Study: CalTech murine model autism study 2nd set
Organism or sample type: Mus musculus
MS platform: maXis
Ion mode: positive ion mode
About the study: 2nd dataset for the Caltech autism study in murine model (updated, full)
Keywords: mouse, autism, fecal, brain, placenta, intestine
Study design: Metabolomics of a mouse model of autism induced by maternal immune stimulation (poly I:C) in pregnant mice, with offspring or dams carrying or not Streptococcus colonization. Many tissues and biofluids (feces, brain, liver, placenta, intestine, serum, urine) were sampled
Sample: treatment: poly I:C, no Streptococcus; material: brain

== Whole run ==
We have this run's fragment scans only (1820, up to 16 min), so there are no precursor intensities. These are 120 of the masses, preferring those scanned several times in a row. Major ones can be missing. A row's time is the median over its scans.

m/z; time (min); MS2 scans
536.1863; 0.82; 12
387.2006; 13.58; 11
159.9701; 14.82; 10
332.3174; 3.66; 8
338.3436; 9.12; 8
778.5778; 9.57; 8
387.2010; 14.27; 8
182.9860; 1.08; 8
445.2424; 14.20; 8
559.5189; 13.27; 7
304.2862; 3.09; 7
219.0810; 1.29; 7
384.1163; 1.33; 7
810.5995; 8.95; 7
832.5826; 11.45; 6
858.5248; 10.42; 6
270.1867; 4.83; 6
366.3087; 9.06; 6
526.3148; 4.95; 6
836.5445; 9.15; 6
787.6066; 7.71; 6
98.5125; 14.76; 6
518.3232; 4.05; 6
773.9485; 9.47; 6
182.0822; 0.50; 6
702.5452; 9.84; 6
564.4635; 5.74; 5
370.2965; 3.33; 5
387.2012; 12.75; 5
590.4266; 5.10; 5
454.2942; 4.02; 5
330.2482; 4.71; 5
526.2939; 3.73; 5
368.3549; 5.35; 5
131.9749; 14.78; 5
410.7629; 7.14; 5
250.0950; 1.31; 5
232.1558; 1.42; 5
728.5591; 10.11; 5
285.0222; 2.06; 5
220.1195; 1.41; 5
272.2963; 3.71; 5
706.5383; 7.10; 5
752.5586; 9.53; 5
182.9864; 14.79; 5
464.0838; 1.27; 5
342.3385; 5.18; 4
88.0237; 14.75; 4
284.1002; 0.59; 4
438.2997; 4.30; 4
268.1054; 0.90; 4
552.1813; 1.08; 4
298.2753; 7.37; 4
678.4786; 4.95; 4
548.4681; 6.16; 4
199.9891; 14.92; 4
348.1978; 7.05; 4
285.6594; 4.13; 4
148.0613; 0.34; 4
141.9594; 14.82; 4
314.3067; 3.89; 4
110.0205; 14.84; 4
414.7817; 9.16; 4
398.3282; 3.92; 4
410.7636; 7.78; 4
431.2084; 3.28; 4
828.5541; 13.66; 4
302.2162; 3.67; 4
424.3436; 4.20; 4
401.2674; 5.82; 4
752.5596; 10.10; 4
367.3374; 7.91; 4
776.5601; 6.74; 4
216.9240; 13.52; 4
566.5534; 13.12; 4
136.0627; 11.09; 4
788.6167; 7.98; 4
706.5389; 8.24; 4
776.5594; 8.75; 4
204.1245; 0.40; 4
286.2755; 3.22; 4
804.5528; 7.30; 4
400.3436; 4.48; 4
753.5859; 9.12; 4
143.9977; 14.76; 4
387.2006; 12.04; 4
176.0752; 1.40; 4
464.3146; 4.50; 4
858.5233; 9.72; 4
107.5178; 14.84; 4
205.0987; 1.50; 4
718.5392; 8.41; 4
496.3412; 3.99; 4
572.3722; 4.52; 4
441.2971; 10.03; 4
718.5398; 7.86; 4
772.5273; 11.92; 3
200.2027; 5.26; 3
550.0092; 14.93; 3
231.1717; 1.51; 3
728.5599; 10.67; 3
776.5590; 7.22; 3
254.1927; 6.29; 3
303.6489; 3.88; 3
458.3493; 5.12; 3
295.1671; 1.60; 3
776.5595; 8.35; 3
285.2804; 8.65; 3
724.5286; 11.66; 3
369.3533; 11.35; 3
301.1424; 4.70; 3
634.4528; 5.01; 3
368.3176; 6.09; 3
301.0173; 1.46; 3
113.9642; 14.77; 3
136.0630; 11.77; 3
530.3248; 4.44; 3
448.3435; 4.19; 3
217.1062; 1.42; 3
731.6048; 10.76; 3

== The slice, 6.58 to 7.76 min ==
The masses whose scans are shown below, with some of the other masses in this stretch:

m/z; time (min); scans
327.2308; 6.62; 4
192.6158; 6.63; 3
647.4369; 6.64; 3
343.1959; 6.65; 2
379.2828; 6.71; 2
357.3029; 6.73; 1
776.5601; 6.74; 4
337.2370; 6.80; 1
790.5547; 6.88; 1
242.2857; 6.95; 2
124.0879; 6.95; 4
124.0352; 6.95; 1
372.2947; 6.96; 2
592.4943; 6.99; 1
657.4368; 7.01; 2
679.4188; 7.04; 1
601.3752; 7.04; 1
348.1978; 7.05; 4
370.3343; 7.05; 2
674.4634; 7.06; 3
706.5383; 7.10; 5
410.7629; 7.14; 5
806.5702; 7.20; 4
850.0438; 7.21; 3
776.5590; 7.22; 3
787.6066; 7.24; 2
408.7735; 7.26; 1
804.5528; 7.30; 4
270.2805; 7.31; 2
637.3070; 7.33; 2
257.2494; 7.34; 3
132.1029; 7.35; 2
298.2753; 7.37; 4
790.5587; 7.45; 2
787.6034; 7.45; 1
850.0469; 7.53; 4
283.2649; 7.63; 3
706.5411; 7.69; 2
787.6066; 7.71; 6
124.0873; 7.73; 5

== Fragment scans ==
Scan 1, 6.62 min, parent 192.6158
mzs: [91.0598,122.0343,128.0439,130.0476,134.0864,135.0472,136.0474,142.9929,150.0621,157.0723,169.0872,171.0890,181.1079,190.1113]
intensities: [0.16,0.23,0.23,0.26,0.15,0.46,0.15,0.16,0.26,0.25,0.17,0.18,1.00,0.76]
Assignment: No confident formula. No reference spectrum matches.

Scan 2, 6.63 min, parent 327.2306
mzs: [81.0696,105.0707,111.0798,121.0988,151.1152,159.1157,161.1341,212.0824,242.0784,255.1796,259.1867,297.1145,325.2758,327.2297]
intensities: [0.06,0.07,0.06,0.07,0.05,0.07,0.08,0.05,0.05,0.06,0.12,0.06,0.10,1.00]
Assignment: Composition C20H32NaO2+; not identified further. This ion alone may not settle the call.

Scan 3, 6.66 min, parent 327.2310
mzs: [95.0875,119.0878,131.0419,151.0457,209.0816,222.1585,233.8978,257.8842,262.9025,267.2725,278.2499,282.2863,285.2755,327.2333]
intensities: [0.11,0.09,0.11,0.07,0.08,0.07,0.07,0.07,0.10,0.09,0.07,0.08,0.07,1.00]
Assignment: Composition C20H32NaO2+; not identified further. This ion alone may not settle the call.

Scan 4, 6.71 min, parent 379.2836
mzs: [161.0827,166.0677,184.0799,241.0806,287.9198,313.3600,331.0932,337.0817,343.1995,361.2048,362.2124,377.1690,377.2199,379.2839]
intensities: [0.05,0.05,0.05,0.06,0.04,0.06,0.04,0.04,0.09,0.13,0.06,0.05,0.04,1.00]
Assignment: Composition C21H40NaO4+; not identified further. This ion alone may not settle the call.

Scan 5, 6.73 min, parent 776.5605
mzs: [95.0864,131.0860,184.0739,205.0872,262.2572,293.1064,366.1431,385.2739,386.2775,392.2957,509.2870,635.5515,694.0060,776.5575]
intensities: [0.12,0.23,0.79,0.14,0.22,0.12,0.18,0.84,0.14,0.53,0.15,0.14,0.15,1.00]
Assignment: Likely formula C45H78NO7P ([M+H]+, ion C45H79NO7P+). Class: Glycerophospholipids.
Annotated peaks: 95.0864 = C7H11+; 131.0860 = C10H11+; 184.0739 = C5H15NO4P+; 205.0872 = C12H13O3+; 293.1064 = C18H15NO3+•; 776.5575 = C45H79NO7P+ precursor

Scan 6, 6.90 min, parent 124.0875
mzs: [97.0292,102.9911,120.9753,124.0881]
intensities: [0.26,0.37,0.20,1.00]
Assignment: Tentative composition C6H10N3+.

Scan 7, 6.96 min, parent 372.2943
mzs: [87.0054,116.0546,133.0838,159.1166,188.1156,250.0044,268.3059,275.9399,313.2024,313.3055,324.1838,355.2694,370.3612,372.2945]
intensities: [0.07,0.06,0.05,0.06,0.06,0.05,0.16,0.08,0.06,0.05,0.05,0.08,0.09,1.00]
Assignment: Mass differences fit NH3 to 355.2694. No confident formula. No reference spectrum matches.

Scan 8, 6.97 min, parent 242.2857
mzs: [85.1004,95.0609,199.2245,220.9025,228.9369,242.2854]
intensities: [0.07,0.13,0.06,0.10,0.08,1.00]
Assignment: Tentative composition C16H36N+.

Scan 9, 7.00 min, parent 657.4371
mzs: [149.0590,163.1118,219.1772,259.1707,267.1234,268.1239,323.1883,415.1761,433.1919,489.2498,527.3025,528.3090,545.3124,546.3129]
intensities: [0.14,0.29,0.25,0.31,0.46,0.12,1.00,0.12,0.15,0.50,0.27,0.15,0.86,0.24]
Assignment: [M+H]+ of C39H60O8; a weak lead is CC(C)(C)c1cc(CCC(=O)OCC(CO)(CO)COC(=O)CCc2cc(C(C)(C)C)c(O)c(C(C)(C)C)c2)cc(C(C)(C)C)c1O or something close to it.
Annotated peaks: 163.1118 = C11H15O+; 259.1707 = C17H23O2+; 267.1234 = C14H19O5+; 323.1883 = C18H27O5+; 415.1761 = C23H27O7+; 489.2498 = C27H37O8+; 527.3025 = C31H43O7+; 528.3090 = C31H44O7+•; 545.3124 = C31H45O8+
Ranked candidates for C39H60O8 [M+H]+: CC(C)(C)c1cc(CCC(=O)OCC(CO)(CO)COC(=O)CCc2cc(C(C)(C)C)c(O)c(C(C)(C)C)c2)cc(C(C)(C)C)c1O 0.35; CC(C)(C)c1cc(CCC(=O)OCC(C)(COC(=O)CCc2cc(C(C)(C)C)c(O)c(C(C)(C)C)c2)C(O)O)cc(C(C)(C)C)c1O 0.04; not listed 0.61

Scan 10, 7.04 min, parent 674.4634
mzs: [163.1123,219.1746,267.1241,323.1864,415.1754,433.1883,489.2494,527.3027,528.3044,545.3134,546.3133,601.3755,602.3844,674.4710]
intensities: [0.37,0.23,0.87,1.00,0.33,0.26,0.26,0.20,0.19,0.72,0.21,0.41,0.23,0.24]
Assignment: Comes out with scan 9, and together they fit one molecule, C39H60O8, as [M+H]+ there and [M+NH4]+ here. [M+NH4]+ of C39H60O8, probably CC(C)(C)c1cc(CCC(=O)OCC(CO)(CO)COC(=O)CCc2cc(C(C)(C)C)c(O)c(C(C)(C)C)c2)cc(C(C)(C)C)c1O. Class: Benzene and substituted derivatives.
Annotated peaks: 163.1123 = C11H15O+; 219.1746 = C15H23O+ (piece *Cc1cc(C(C)(C)C)c(O)c(C(C)(C)C)c1); 267.1241 = C14H19O5+; 323.1864 = C18H27O5+; 433.1883 = C23H29O8+; 489.2494 = C27H37O8+; 545.3134 = C31H45O8+; 601.3755 = C35H53O8+; 602.3844 = C35H54O8+•; 674.4710 = C39H64NO8+ precursor
Ranked candidates for C39H60O8 [M+NH4]+: CC(C)(C)c1cc(CCC(=O)OCC(CO)(CO)COC(=O)CCc2cc(C(C)(C)C)c(O)c(C(C)(C)C)c2)cc(C(C)(C)C)c1O 0.70; not listed 0.30

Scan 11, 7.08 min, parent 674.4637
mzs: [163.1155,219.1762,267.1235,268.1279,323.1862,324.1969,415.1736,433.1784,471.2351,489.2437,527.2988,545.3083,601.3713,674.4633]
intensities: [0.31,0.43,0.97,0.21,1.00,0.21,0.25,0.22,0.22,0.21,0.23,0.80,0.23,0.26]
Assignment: Comes out with scan 9, and the two masses fit one molecule, C39H60O8, as [M+H]+ there and [M+NH4]+ here. That would make the ion C39H64NO8+.

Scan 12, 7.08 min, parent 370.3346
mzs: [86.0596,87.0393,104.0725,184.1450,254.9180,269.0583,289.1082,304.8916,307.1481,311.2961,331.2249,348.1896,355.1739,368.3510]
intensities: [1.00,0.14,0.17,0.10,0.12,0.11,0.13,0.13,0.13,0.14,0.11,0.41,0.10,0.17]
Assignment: Tentative composition C22H44NO3+.

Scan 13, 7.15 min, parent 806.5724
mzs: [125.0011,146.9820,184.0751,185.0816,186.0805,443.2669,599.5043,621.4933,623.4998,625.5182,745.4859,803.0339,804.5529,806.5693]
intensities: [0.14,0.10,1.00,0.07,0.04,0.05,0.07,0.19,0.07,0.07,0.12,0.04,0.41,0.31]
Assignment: Likely formula C46H80NO8P ([M+H]+, ion C46H81NO8P+).
Annotated peaks: 125.0011 = C2H6O4P+; 185.0816 = C9H13O4+; 599.5043 = C39H67O4+; 806.5693 = C46H81NO8P+ precursor

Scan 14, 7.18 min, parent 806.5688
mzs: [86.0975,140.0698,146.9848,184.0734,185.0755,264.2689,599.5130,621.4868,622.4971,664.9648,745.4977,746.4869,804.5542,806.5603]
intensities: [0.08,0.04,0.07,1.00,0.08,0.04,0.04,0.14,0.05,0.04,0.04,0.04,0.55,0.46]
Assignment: Likely formula C46H80NO8P ([M+H]+, ion C46H81NO8P+). Class: Glycerophospholipids.
Annotated peaks: 86.0975 = C5H12N+; 146.9848 = C4H4O4P+; 184.0734 = C5H15NO4P+

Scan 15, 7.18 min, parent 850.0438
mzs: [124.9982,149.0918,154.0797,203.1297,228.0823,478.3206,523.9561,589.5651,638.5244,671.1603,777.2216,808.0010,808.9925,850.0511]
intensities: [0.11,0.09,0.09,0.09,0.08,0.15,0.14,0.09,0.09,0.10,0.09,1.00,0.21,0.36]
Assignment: Mass differences fit C3H6 to 808.0010. Low-mass fragments fit 149.0918 C5H13N2O3+. No confident formula. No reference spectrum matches.

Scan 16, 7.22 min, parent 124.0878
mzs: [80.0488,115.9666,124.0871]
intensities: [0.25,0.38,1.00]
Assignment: Likely formula C6H9N3 ([M+H]+, ion C6H10N3+).

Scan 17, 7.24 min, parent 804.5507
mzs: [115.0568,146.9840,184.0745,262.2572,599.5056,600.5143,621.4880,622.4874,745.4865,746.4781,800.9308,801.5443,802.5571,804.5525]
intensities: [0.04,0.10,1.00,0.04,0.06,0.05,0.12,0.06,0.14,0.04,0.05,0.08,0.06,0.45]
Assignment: Likely formula C46H78NO8P ([M+H]+, ion C46H79NO8P+). Class: Glycerophospholipids.
Annotated peaks: 146.9840 = C4H4O4P+; 184.0745 = C5H15NO4P+; 599.5056 = C39H67O4+; 745.4865 = C43H70O8P+; 746.4781 = C42H69NO8P+; 804.5525 = C46H79NO8P+ precursor

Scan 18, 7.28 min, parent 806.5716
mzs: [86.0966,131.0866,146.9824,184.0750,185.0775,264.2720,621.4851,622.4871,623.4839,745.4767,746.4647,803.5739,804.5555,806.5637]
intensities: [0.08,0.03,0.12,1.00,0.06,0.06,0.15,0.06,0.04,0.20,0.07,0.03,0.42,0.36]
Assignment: Likely formula C46H80NO8P ([M+H]+, ion C46H81NO8P+). Class: Glycerophospholipids.
Annotated peaks: 86.0966 = C5H12N+; 184.0750 = C5H15NO4P+; 621.4851 = C34H70O7P+; 806.5637 = C46H81NO8P+ precursor

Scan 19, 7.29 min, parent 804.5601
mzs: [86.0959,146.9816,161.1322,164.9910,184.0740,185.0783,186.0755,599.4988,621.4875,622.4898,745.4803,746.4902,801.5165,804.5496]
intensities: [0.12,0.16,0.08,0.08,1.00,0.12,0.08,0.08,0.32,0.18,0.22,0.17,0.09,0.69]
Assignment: Tentative composition C46H79NO8P+. Class: Glycerophospholipids.
Annotated peaks: 86.0959 = C5H12N+; 161.1322 = C12H17+; 184.0740 = C5H15NO4P+; 745.4803 = C43H70O8P+; 746.4902 = C43H71O8P+•; 804.5496 = C46H79NO8P+ precursor

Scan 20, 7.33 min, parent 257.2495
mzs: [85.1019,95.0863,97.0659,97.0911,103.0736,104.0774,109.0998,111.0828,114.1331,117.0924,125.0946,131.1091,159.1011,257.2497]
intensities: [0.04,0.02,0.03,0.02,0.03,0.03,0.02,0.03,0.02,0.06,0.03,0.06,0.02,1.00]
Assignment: Tentative composition C16H33O2+.

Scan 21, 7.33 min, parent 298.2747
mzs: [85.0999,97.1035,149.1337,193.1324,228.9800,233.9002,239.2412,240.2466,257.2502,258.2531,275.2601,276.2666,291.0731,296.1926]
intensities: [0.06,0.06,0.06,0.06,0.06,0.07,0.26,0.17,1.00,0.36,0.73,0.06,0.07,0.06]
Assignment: Composition C18H36NO2+; not identified further. A better scan would help confirm this.

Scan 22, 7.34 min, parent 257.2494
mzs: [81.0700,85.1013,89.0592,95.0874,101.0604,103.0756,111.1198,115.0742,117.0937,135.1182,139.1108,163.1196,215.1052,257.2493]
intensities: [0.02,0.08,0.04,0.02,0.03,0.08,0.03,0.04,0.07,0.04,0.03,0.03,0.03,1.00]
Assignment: Composition C16H33O2+; not identified further.

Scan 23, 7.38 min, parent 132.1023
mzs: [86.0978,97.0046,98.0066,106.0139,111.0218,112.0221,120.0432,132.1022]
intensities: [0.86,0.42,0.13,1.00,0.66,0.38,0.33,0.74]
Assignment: Composition C6H14NO2+; not identified further. A better scan would help confirm this. Some main peaks are unassigned, so the spectrum may be mixed.

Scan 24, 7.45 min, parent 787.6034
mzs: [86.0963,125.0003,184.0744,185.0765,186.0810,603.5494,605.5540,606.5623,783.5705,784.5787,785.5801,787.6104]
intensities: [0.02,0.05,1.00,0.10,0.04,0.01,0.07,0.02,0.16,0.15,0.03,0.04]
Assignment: Tentative composition C44H85NO8P+. Class: Glycerophospholipids. The selected precursor is its M+1 isotope peak.

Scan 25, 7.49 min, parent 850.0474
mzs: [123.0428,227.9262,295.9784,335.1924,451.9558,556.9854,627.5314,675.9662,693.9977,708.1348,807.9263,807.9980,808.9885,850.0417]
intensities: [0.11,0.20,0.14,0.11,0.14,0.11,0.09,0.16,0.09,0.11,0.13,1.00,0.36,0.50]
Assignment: Mass differences fit C3H6 to 807.9980. No confident formula. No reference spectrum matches.

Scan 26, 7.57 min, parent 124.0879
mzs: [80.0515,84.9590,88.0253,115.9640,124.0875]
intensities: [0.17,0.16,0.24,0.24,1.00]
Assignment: Tentative composition C6H10N3+. A better scan would help confirm this.

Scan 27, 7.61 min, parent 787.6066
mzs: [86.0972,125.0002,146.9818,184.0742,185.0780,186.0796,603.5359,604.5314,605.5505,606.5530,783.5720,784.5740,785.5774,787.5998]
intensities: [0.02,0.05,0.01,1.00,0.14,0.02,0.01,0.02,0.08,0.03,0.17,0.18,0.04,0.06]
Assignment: Composition C44H85NO8P+; not identified further. Class: Glycerophospholipids. The selected precursor is its M+1 isotope peak.

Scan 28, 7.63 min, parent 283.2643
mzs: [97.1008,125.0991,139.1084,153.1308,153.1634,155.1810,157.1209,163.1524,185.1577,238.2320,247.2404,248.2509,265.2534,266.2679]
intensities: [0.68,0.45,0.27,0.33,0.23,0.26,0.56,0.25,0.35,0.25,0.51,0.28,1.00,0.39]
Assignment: Mass differences fit H2O to 265.2534. Low-mass fragments fit 155.1810 C11H23+, 153.1634 C11H21+, 97.1008 C7H13+. No confident formula. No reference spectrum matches.

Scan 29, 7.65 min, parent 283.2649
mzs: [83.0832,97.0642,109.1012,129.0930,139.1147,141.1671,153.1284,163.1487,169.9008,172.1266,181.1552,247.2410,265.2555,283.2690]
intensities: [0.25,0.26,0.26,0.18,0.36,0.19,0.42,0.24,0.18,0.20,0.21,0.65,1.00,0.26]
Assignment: Composition C18H35O2+; not identified further.

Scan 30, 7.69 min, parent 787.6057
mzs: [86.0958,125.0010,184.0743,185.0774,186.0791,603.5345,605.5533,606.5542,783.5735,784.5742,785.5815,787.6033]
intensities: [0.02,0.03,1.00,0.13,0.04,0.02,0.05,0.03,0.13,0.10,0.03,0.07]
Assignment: Tentative composition C44H85NO8P+. Class: Glycerophospholipids. The selected precursor is its M+1 isotope peak.

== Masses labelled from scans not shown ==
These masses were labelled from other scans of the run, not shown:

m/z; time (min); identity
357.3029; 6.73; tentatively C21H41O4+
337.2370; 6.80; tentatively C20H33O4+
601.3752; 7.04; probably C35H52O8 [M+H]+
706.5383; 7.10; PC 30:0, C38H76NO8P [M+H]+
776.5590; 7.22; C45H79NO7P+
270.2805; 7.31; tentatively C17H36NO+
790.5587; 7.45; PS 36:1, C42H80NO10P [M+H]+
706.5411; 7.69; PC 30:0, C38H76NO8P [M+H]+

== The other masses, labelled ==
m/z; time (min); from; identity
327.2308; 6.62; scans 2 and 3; probably C20H32NaO2+
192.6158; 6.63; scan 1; unknown
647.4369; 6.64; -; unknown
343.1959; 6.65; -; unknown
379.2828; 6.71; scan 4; probably C21H40NaO4+
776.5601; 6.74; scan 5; probably C45H78NO7P [M+H]+
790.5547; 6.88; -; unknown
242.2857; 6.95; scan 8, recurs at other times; tentatively C16H36N+ (perhaps background, or a peak's tail)
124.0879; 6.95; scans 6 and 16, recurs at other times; probably C6H9N3 [M+H]+ (perhaps background, or a peak's tail)
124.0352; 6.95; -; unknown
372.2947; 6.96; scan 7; unknown
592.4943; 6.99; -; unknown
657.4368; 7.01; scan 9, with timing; probably [M+H]+ of the molecule that gives 674.4634 (C39H60O8), usually a lab contaminant
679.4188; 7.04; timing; probably [M+Na]+ of the molecule that gives 674.4634 (C39H60O8), usually a lab contaminant
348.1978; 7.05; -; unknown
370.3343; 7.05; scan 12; tentatively C22H44NO3+
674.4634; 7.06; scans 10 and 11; likely CC(C)(C)c1cc(CCC(=O)OCC(CO)(CO)COC(=O)CCc2cc(C(C)(C)C)c(O)c(C(C)(C)C)c2)cc(C(C)(C)C)c1O, C39H60O8 [M+NH4]+, usually a lab contaminant
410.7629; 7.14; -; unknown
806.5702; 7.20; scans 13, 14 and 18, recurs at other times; probably C46H80NO8P [M+H]+ (perhaps background, or a peak's tail)
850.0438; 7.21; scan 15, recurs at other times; unknown (perhaps background, or a peak's tail)
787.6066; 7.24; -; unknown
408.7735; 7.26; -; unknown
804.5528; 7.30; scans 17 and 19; probably C46H78NO8P [M+H]+
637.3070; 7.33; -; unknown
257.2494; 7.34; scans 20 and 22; tentatively C16H33O2+
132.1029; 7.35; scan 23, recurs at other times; probably C6H14NO2+ (the spectrum may be mixed) (perhaps background, or a peak's tail)
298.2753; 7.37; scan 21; probably C18H36NO2+
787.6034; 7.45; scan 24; perhaps an isotope peak of C44H85NO8P+
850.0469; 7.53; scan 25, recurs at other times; unknown (perhaps background, or a peak's tail)
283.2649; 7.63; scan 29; probably C18H35O2+
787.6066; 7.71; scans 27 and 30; perhaps an isotope peak of C44H85NO8P+
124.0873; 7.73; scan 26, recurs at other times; tentatively C6H10N3+ (perhaps background, or a peak's tail)

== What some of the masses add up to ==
- At 7.06 min, 3 masses probably come from one molecule, likely CC(C)(C)c1cc(CCC(=O)OCC(CO)(CO)COC(=O)CCc2cc(C(C)(C)C)c(O)c(C(C)(C)C)c2)cc(C(C)(C)C)c1O (C39H60O8), usually a lab contaminant: 674.4634 [M+NH4]+, 657.4368 [M+H]+ and 679.4188 [M+Na]+.